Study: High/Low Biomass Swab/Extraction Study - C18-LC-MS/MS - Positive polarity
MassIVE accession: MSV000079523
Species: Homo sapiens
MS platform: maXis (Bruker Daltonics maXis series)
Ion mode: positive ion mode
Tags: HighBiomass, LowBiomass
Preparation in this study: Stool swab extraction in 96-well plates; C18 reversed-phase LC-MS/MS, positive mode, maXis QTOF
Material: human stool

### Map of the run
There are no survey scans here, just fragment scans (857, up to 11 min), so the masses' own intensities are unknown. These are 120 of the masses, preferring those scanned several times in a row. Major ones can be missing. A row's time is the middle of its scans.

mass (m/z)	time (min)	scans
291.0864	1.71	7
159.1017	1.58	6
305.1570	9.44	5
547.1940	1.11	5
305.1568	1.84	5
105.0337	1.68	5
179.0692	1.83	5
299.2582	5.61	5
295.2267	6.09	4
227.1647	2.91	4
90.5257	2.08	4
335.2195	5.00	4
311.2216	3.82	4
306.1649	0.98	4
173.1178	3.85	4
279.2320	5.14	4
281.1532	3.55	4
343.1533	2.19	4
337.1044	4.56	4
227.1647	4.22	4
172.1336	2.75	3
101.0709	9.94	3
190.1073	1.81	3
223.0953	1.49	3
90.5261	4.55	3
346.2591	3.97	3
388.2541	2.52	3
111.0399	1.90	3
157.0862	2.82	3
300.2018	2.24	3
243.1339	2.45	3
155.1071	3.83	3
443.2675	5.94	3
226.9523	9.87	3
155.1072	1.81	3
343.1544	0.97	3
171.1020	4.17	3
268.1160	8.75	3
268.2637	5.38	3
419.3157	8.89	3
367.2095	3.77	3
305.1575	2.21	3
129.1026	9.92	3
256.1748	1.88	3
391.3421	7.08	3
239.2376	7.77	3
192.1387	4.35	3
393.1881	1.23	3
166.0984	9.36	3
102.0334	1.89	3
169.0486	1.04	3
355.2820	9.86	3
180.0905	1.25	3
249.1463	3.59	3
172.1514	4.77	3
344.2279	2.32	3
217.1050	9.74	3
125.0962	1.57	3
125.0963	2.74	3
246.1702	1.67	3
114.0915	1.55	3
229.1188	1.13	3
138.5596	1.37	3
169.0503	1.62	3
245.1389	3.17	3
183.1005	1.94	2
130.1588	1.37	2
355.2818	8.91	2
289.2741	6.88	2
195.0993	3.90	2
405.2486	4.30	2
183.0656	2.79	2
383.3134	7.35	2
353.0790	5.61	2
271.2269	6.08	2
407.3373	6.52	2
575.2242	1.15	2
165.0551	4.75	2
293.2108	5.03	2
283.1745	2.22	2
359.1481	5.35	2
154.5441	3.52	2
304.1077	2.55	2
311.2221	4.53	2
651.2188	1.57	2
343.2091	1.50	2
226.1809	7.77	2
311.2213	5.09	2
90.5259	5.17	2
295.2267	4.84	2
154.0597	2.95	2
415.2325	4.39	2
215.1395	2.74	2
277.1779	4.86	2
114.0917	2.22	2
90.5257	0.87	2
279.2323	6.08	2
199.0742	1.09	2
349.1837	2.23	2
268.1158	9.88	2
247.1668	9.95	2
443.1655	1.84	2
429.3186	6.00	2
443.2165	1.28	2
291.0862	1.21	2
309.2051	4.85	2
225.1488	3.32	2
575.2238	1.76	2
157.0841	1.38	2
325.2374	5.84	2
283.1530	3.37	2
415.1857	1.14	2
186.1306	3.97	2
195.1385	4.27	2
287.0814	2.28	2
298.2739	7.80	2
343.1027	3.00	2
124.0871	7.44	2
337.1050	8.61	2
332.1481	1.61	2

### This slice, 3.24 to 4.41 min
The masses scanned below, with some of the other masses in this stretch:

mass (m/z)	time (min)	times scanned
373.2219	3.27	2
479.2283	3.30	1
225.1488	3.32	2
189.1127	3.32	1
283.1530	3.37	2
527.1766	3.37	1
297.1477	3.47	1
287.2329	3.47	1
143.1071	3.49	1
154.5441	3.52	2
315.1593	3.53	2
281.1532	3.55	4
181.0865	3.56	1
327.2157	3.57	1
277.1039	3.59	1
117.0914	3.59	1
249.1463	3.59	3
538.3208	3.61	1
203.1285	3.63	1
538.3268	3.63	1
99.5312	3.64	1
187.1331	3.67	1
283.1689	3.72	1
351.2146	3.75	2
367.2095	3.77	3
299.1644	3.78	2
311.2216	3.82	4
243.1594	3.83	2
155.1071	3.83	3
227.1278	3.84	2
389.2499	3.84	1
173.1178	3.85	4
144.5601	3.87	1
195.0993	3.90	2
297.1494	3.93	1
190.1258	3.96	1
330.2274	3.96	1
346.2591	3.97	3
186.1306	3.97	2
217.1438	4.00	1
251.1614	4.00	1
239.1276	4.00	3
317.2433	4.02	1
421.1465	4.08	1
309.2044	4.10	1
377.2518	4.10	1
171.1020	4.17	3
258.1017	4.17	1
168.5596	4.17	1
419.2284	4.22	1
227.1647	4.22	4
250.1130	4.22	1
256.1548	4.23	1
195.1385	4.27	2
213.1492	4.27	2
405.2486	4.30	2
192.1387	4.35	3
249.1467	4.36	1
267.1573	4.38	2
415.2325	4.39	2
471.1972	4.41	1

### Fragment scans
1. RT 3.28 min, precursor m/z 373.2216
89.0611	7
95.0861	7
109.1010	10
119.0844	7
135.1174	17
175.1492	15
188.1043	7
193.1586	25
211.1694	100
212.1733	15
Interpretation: [M+H]+ of C19H32O7; a weak lead is CC1=C(CCC(C)OC2OC(CO)C(O)C(O)C2O)C(C)(C)CC(=O)C1 or something close to it. This scan alone may not settle the call. Estimated probability 0.52.
Peak assignments:
  211.1694 C13H23O2+ (loss of C6H10O5)
  193.1586 C13H21O+ (loss of C6H12O6)
  175.1492 C13H19+ (loss of C6H14O7)
  135.1174 C10H15+
  119.0844 C9H11+
  109.1010 C8H13+
  95.0861 C7H11+
  89.0611 C4H9O2+

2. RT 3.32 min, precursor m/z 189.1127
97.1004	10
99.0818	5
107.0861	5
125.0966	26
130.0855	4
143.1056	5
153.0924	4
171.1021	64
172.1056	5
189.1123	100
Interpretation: Azelaic acid, C9H16O4, [M+H]+, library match (level 2). SMILES O=C(O)CCCCCCCC(=O)O In shorthand, FA 9:1;O2.
Peak assignments:
  189.1123 precursor
  171.1021 C9H15O3+ (loss of H2O)
  153.0924 C9H13O2+ (loss of 2 H2O)
  143.1056 C8H15O2+ (loss of CH2O2)
  125.0966 C8H13O+ (loss of CH2O2 + H2O)
  107.0861 C8H11+
  97.1004 C7H13+ (loss of C2H4O4)

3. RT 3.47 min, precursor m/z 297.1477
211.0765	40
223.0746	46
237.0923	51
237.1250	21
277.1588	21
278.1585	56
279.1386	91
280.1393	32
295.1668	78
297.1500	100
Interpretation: Best ion formula, uncertain: C19H21O3+. Some main peaks are unassigned, so the spectrum may be mixed.

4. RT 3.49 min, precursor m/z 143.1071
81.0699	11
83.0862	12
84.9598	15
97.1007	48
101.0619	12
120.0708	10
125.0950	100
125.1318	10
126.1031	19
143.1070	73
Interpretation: Ion C8H15O2+, likely [M+H]+ of C8H14O2; structure open. Estimated probability 0.95.
Ranked candidates for C8H14O2 [M+H]+:
  CCCC1CCCC(=O)O1, p=0.20
  gamma-Octanolactone, CCCCC1CCC(=O)O1, p=0.12
  none of these, p=0.68
Peak assignments:
  143.1070 precursor
  125.0950 C8H13O+ (loss of H2O)
  97.1007 C7H13+ (loss of CH2O2)
  83.0862 C6H11+ (loss of C2H4O2)
  81.0699 C6H9+ (loss of C2H6O2)

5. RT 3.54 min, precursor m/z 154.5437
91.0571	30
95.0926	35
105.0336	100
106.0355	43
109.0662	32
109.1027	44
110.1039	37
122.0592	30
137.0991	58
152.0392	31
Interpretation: No confident formula. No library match.

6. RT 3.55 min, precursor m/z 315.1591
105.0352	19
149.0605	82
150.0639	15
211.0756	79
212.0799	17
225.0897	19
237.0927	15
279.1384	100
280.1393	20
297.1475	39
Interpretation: Ion C19H23O4+, likely [M+H]+ of C19H22O4; structure open. Estimated probability 0.81.
Ranked candidates for C19H22O4 [M+H]+:
  Oc1ccc2cc1Oc1ccc(cc1)CCC(O)CC(O)CC2, p=0.11
  none of these, p=0.89
Peak assignments:
  297.1475 C19H21O3+ (loss of H2O)
  279.1384 C19H19O2+ (loss of 2 H2O)
  237.0927 C16H13O2+
  225.0897 C15H13O2+ (loss of C4H10O2)
  211.0756 C14H11O2+ (loss of C5H12O2)
  149.0605 C9H9O2+ (loss of C10H14O2)

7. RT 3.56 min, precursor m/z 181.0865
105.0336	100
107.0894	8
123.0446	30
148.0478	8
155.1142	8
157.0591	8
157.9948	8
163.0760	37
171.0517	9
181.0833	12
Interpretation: Ion C10H13O3+, likely [M+H]+ of C10H12O3; structure open. Estimated probability 0.97.
Ranked candidates for C10H12O3 [M+H]+:
  2-hydroxypropyl benzoate, CC(O)COC(=O)c1ccccc1, p=0.32
  1-hydroxypropan-2-yl benzoate, CC(CO)OC(=O)c1ccccc1, p=0.06
  none of these, p=0.62
Peak assignments:
  163.0760 C10H11O2+ (loss of H2O)
  123.0446 C7H7O2+ (loss of C3H6O)
  105.0336 C7H5O+ (loss of C3H8O2)

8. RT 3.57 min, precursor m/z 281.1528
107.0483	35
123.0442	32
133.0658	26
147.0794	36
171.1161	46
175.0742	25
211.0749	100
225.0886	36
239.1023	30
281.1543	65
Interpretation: Best ion formula, uncertain: C19H21O2+. This scan alone may not settle the call.

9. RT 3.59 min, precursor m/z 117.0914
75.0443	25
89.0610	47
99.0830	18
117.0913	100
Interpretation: Ion C6H13O2+, likely [M+H]+ of C6H12O2; structure open. Estimated probability 0.93.
Ranked candidates for C6H12O2 [M+H]+:
  hexanoate, CCCCCC(=O)O, p=0.37
  4-Methylvaleric acid, CC(C)CCC(=O)O, p=0.07
  2-Methylvaleric Acid, CCCC(C)C(=O)O, p=0.04
  2,2-dimethylbutyric acid, CCC(C)(C)C(=O)O, p=0.03
  2-ethylbutyric acid, CCC(CC)C(=O)O, p=0.03
  none of these, p=0.46
Peak assignments:
  117.0913 precursor
  89.0610 C4H9O2+ (loss of C2H4)
  75.0443 C3H7O2+ (loss of C3H6)

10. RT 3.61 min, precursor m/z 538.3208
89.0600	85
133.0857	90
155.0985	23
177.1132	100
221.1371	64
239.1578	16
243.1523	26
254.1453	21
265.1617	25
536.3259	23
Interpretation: By mass alone: 89.0600 C4H9O2+. Possible markers: 89.0600 (polyethylene glycol unit). No confident formula. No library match.

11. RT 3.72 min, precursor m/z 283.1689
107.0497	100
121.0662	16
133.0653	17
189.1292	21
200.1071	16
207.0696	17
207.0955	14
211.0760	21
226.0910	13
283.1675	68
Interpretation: Best ion formula, uncertain: C19H23O2+. Estimated probability 0.84.
Peak assignments:
  283.1675 precursor
  211.0760 C14H11O2+ (loss of C5H12)
  189.1292 C13H17O+ (loss of C6H6O)
  133.0653 C9H9O+ (loss of C10H14O)
  121.0662 C8H9O+ (loss of C11H14O)
  107.0497 C7H7O+ (loss of C12H16O)

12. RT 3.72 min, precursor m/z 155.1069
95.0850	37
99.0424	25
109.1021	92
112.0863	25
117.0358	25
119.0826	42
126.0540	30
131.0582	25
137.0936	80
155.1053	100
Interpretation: The ion is C9H15O2+. Some main peaks are unassigned, so the spectrum may be mixed.

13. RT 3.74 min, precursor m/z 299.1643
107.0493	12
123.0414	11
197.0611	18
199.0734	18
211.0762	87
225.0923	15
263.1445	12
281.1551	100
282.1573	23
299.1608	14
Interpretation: Ion C19H23O3+, likely [M+H]+ of C19H22O3; structure open. Estimated probability 0.91.
Ranked candidates for C19H22O3 [M+H]+:
  Acerogenin B, Oc1ccc2cc1Oc1ccc(cc1)CCCCC(O)CC2, p=0.10
  Oc1ccc2cc1-c1cc(ccc1O)CCC(O)CCCC2, p=0.07
  acerogenin A, Oc1ccc2cc1Oc1ccc(cc1)CCC(O)CCCC2, p=0.06
  none of these, p=0.77
Peak assignments:
  281.1551 C19H21O2+ (loss of H2O)
  263.1445 C19H19O+ (loss of 2 H2O)
  225.0923 C15H13O2+ (loss of C4H10O)
  211.0762 C14H11O2+ (loss of C5H12O)
  197.0611 C13H9O2+ (loss of C6H14O)
  107.0493 C7H7O+ (loss of C12H16O2)

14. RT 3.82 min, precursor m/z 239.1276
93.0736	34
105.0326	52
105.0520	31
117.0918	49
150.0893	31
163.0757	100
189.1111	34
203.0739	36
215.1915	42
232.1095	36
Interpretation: Best ion formula, uncertain: C13H19O4+. Some main peaks are unassigned, so the spectrum may be mixed.

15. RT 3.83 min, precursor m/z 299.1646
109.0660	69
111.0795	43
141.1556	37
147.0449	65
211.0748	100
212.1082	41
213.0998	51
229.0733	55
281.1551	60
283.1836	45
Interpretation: The ion is C19H23O3+. Some main peaks are unassigned, so the spectrum may be mixed.

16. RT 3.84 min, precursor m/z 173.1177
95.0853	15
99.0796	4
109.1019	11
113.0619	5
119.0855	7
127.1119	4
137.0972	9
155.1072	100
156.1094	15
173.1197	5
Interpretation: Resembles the [M+H]+ spectrum of delta-Decalactone (CCCCCC1CCCC(=O)O1, m/z 171.1380); the precursor differs by +O -CH2. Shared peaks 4, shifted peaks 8. So [M+H]+ of C9H16O3. The scaffold is a hypothesis.
Peak assignments:
  155.1072 C9H15O2+ (loss of H2O)
  137.0972 C9H13O+ (loss of 2 H2O)
  127.1119 C8H15O+ (loss of CH2O2)
  109.1019 C8H13+ (loss of CH2O2 + H2O)
  95.0853 C7H11+ (loss of C2H6O3)

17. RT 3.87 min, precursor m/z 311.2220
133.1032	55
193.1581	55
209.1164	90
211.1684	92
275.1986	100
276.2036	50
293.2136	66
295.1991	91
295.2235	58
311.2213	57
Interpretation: Best ion formula, uncertain: C18H31O4+. Some main peaks are unassigned, so the spectrum may be mixed.

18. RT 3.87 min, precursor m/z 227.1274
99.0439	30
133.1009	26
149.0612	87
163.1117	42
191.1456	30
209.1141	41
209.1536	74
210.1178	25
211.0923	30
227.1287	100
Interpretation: Best ion formula, uncertain: C12H19O4+. Some main peaks are unassigned, so the spectrum may be mixed.

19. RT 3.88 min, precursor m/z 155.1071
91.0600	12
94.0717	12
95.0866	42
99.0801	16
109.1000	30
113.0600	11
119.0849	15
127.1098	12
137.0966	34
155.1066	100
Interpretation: Elutes with scan 16, and the two masses fit one molecule, C9H16O3, as [M+H]+ there and [M+H-H2O]+ here. So this ion is probably C9H15O2+.

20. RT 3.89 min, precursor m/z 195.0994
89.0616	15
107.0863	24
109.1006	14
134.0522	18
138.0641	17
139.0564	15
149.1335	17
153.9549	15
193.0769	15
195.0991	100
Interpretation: Comes out with scan 16, and the two masses fit one molecule, C9H16O3, as [M+H]+ there and [M+Na]+ here. That would make the ion C9H16NaO3+.

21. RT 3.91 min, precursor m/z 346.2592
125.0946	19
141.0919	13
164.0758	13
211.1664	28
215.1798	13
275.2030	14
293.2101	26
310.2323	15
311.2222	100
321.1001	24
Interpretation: Best ion formula, uncertain: C18H36NO5+. Estimated probability 0.56.
Peak assignments:
  311.2222 C18H31O4+ (loss of H2O + NH3)
  293.2101 C18H29O3+ (loss of 2 H2O + NH3)
  275.2030 C18H27O2+
  215.1798 C16H23+
  141.0919 C8H13O2+

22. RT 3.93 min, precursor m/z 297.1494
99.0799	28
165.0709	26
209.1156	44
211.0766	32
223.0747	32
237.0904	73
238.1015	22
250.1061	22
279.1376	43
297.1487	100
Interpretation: The ion is C19H21O3+.

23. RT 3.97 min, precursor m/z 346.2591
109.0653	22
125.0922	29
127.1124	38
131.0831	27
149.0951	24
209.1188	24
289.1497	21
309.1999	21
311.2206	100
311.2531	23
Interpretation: Best ion formula, uncertain: C18H36NO5+. Some main peaks are unassigned, so the spectrum may be mixed.

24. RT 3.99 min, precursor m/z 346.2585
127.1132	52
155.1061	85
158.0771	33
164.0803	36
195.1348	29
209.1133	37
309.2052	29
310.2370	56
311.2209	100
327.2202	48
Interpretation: Best ion formula, uncertain: C18H36NO5+.

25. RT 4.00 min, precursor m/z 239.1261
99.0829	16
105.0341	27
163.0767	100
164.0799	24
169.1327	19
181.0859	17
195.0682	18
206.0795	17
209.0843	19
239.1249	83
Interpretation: Ranked ion formulas (unconfirmed): C13H19O4+ 0.13. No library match.

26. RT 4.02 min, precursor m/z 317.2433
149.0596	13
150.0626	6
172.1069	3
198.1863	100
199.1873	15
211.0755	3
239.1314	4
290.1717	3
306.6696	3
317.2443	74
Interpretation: Ranked ion formulas (unconfirmed): C16H33N2O4+ 0.23. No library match.

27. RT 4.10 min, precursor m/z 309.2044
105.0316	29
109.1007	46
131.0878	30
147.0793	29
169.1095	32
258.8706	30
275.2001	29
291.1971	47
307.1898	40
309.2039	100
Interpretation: Best ion formula, uncertain: C18H29O4+. This scan alone may not settle the call. Some main peaks are unassigned, so the spectrum may be mixed.

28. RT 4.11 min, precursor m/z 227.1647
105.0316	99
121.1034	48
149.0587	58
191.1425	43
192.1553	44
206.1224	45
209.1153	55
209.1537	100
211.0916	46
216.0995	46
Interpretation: Best ion formula, uncertain: C13H23O3+. Some main peaks are unassigned, so the spectrum may be mixed.

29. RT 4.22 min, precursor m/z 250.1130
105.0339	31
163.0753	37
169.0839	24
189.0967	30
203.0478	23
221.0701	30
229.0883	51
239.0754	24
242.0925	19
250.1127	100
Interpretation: No confident formula. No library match.

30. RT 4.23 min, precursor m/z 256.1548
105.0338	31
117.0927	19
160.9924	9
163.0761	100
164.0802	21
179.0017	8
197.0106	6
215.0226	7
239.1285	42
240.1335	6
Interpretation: Ion C13H22NO4+, likely [M+NH4]+ of C13H18O4; structure open. Estimated probability 0.97. Likely class: Benzene and substituted derivatives.
Ranked candidates for C13H18O4 [M+NH4]+:
  1-(2-hydroxypropoxy)propan-2-yl benzoate, CC(O)COCC(C)OC(=O)c1ccccc1, p=0.28
  1-(1-hydroxypropan-2-yloxy)propan-2-yl benzoate, CC(CO)OCC(C)OC(=O)c1ccccc1, p=0.09
  2-(2-hydroxypropoxy)propyl benzoate, CC(O)COC(C)COC(=O)c1ccccc1, p=0.07
  2-(1-hydroxypropan-2-yloxy)propyl benzoate, CC(CO)OC(C)COC(=O)c1ccccc1, p=0.03
  none of these, p=0.53
Peak assignments:
  239.1285 C13H19O4+ (loss of NH3)
  163.0761 C10H11O2+
  117.0927 C6H13O2+ (loss of C7H9NO2)
  105.0338 C7H5O+

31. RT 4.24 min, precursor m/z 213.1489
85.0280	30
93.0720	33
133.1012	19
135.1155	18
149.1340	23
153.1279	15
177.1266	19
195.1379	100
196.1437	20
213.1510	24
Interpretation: The ion is C12H21O3+. Estimated probability 0.99.
Ranked candidates for C12H20O3 [M+H]+:
  Dihydrojasmonic Acid, CCCCCC1C(=O)CCC1CC(=O)O, p=0.07
  Herbarumin III, CCCC1CC(O)C=CCCCC(=O)O1, p=0.03
  none of these, p=0.90
Peak assignments:
  213.1510 precursor
  195.1379 C12H19O2+ (loss of H2O)
  177.1266 C12H17O+ (loss of 2 H2O)
  153.1279 C10H17O+ (loss of C2H4O2)
  149.1340 C11H17+ (loss of CH2O2 + H2O)
  135.1155 C10H15+ (loss of C2H6O3)
  133.1012 C10H13+
  85.0280 C4H5O2+ (loss of C8H16O)

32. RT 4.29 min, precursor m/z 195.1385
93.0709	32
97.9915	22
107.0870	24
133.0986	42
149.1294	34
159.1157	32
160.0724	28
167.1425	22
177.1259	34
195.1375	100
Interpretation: The ion is C12H19O2+.

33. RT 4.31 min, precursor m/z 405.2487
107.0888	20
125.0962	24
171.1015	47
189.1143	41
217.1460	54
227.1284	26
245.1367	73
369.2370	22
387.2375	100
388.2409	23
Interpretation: The ion is C20H37O8+. This scan alone may not settle the call. Some main peaks are unassigned, so the spectrum may be mixed.

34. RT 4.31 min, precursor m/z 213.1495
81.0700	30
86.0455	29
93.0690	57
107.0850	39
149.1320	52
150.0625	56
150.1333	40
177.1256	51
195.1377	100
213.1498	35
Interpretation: The ion is C12H21O3+. Some main peaks are unassigned, so the spectrum may be mixed.

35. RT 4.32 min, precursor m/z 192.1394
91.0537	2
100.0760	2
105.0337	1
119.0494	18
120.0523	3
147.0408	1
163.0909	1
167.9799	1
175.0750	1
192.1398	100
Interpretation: The ion is C12H18NO+. This scan alone may not settle the call. Estimated probability 0.96.
Peak assignments:
  192.1398 precursor
  119.0494 C8H7O+ (loss of C4H11N)
  105.0337 C7H5O+ (loss of C5H13N)
  100.0760 C5H10NO+ (loss of C7H8)
  91.0537 C7H7+ (loss of C5H11NO)

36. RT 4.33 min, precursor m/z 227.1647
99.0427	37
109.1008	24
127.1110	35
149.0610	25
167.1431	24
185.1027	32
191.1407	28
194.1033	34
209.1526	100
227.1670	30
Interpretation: The ion is C13H23O3+.

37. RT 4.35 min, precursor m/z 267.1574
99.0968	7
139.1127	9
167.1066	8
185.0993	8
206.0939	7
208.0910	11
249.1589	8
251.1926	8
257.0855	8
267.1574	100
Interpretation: Best ion formula, uncertain: C15H23O4+. This scan alone may not settle the call.

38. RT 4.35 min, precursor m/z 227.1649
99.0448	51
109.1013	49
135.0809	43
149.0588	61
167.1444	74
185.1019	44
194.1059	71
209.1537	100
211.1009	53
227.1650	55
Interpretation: The ion is C13H23O3+. Some main peaks are unassigned, so the spectrum may be mixed.

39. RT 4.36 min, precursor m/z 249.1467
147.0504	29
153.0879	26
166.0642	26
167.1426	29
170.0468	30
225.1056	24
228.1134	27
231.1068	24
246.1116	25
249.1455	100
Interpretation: The ion is C13H22NaO3+. Another ion of the same compound would help confirm this. Some main peaks are unassigned, so the spectrum may be mixed.

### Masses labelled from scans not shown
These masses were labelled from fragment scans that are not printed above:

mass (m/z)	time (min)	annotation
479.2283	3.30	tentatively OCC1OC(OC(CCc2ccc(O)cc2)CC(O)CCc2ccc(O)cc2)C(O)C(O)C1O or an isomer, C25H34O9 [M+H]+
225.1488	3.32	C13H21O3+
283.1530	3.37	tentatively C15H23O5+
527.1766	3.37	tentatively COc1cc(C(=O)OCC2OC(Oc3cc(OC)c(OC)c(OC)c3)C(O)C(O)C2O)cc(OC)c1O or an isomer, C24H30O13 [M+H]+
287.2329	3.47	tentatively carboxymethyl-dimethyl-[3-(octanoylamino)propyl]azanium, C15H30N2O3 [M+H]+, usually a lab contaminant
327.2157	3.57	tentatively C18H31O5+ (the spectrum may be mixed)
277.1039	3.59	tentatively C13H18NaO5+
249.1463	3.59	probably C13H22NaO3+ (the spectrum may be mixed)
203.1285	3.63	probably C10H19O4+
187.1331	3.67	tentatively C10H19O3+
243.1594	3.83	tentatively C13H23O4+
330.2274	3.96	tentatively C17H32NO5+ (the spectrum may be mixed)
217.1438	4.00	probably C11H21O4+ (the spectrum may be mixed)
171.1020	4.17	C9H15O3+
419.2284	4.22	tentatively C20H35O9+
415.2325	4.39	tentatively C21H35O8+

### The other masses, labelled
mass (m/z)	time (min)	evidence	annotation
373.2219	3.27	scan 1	tentatively CC1=C(CCC(C)OC2OC(CO)C(O)C(O)C2O)C(C)(C)CC(=O)C1 or an isomer, C19H32O7 [M+H]+
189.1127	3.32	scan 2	putatively Azelaic acid, C9H16O4 [M+H]+
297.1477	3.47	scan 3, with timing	probably [M+H-H2O]+ of the molecule that gives 315.1593 (C19H22O4)
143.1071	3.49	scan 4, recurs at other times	probably C8H14O2 [M+H]+ (perhaps background, or a peak's tail)
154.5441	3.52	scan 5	unassigned
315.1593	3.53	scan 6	probably C19H22O4 [M+H]+
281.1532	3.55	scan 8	tentatively C19H21O2+
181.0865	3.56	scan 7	probably C10H12O3 [M+H]+
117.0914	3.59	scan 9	probably C6H12O2 [M+H]+
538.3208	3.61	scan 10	unassigned
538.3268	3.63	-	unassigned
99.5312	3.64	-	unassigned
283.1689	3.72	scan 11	tentatively C19H23O2+
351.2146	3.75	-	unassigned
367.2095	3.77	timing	probably [2M+Na]+ of the molecule that gives 173.1178 (C9H16O3)
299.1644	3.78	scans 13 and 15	probably C19H22O3 [M+H]+
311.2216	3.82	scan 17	tentatively C18H31O4+ (the spectrum may be mixed)
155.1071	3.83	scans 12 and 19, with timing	probably [M+H-H2O]+ of the molecule that gives 173.1178 (C9H16O3)
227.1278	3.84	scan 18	tentatively C12H19O4+ (the spectrum may be mixed)
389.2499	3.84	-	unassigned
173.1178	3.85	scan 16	probably C9H16O3 [M+H]+
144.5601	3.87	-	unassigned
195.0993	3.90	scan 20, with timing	probably [M+Na]+ of the molecule that gives 173.1178 (C9H16O3)
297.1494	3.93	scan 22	probably C19H21O3+
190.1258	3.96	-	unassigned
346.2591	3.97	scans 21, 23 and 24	tentatively C18H36NO5+
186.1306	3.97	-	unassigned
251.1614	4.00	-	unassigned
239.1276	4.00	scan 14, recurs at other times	tentatively C13H19O4+ (the spectrum may be mixed) (perhaps background, or a peak's tail)
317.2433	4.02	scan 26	unassigned
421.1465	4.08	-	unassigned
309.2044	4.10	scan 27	tentatively C18H29O4+ (the spectrum may be mixed)
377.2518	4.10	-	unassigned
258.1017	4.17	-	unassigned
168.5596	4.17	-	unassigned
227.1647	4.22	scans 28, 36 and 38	tentatively C13H23O3+ (the spectrum may be mixed)
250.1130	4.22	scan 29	unassigned
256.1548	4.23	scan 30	probably C13H18O4 [M+NH4]+
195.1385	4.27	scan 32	probably C12H19O2+
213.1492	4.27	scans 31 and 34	C12H21O3+
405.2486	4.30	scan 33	probably C20H37O8+ (the spectrum may be mixed)
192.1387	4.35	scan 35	probably C12H18NO+
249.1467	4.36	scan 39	probably C13H22NaO3+ (the spectrum may be mixed)
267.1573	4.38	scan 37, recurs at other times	tentatively C15H23O4+ (perhaps background, or a peak's tail)
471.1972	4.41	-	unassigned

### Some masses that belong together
- At 3.53 min, 2 masses probably come from one molecule, C19H22O4: 315.1593 [M+H]+ and 297.1477 [M+H-H2O]+.
- At 3.85 min, 4 masses probably come from one molecule, C9H16O3: 173.1178 [M+H]+, 195.0993 [M+Na]+, 155.1071 [M+H-H2O]+ and 367.2095 [2M+Na]+.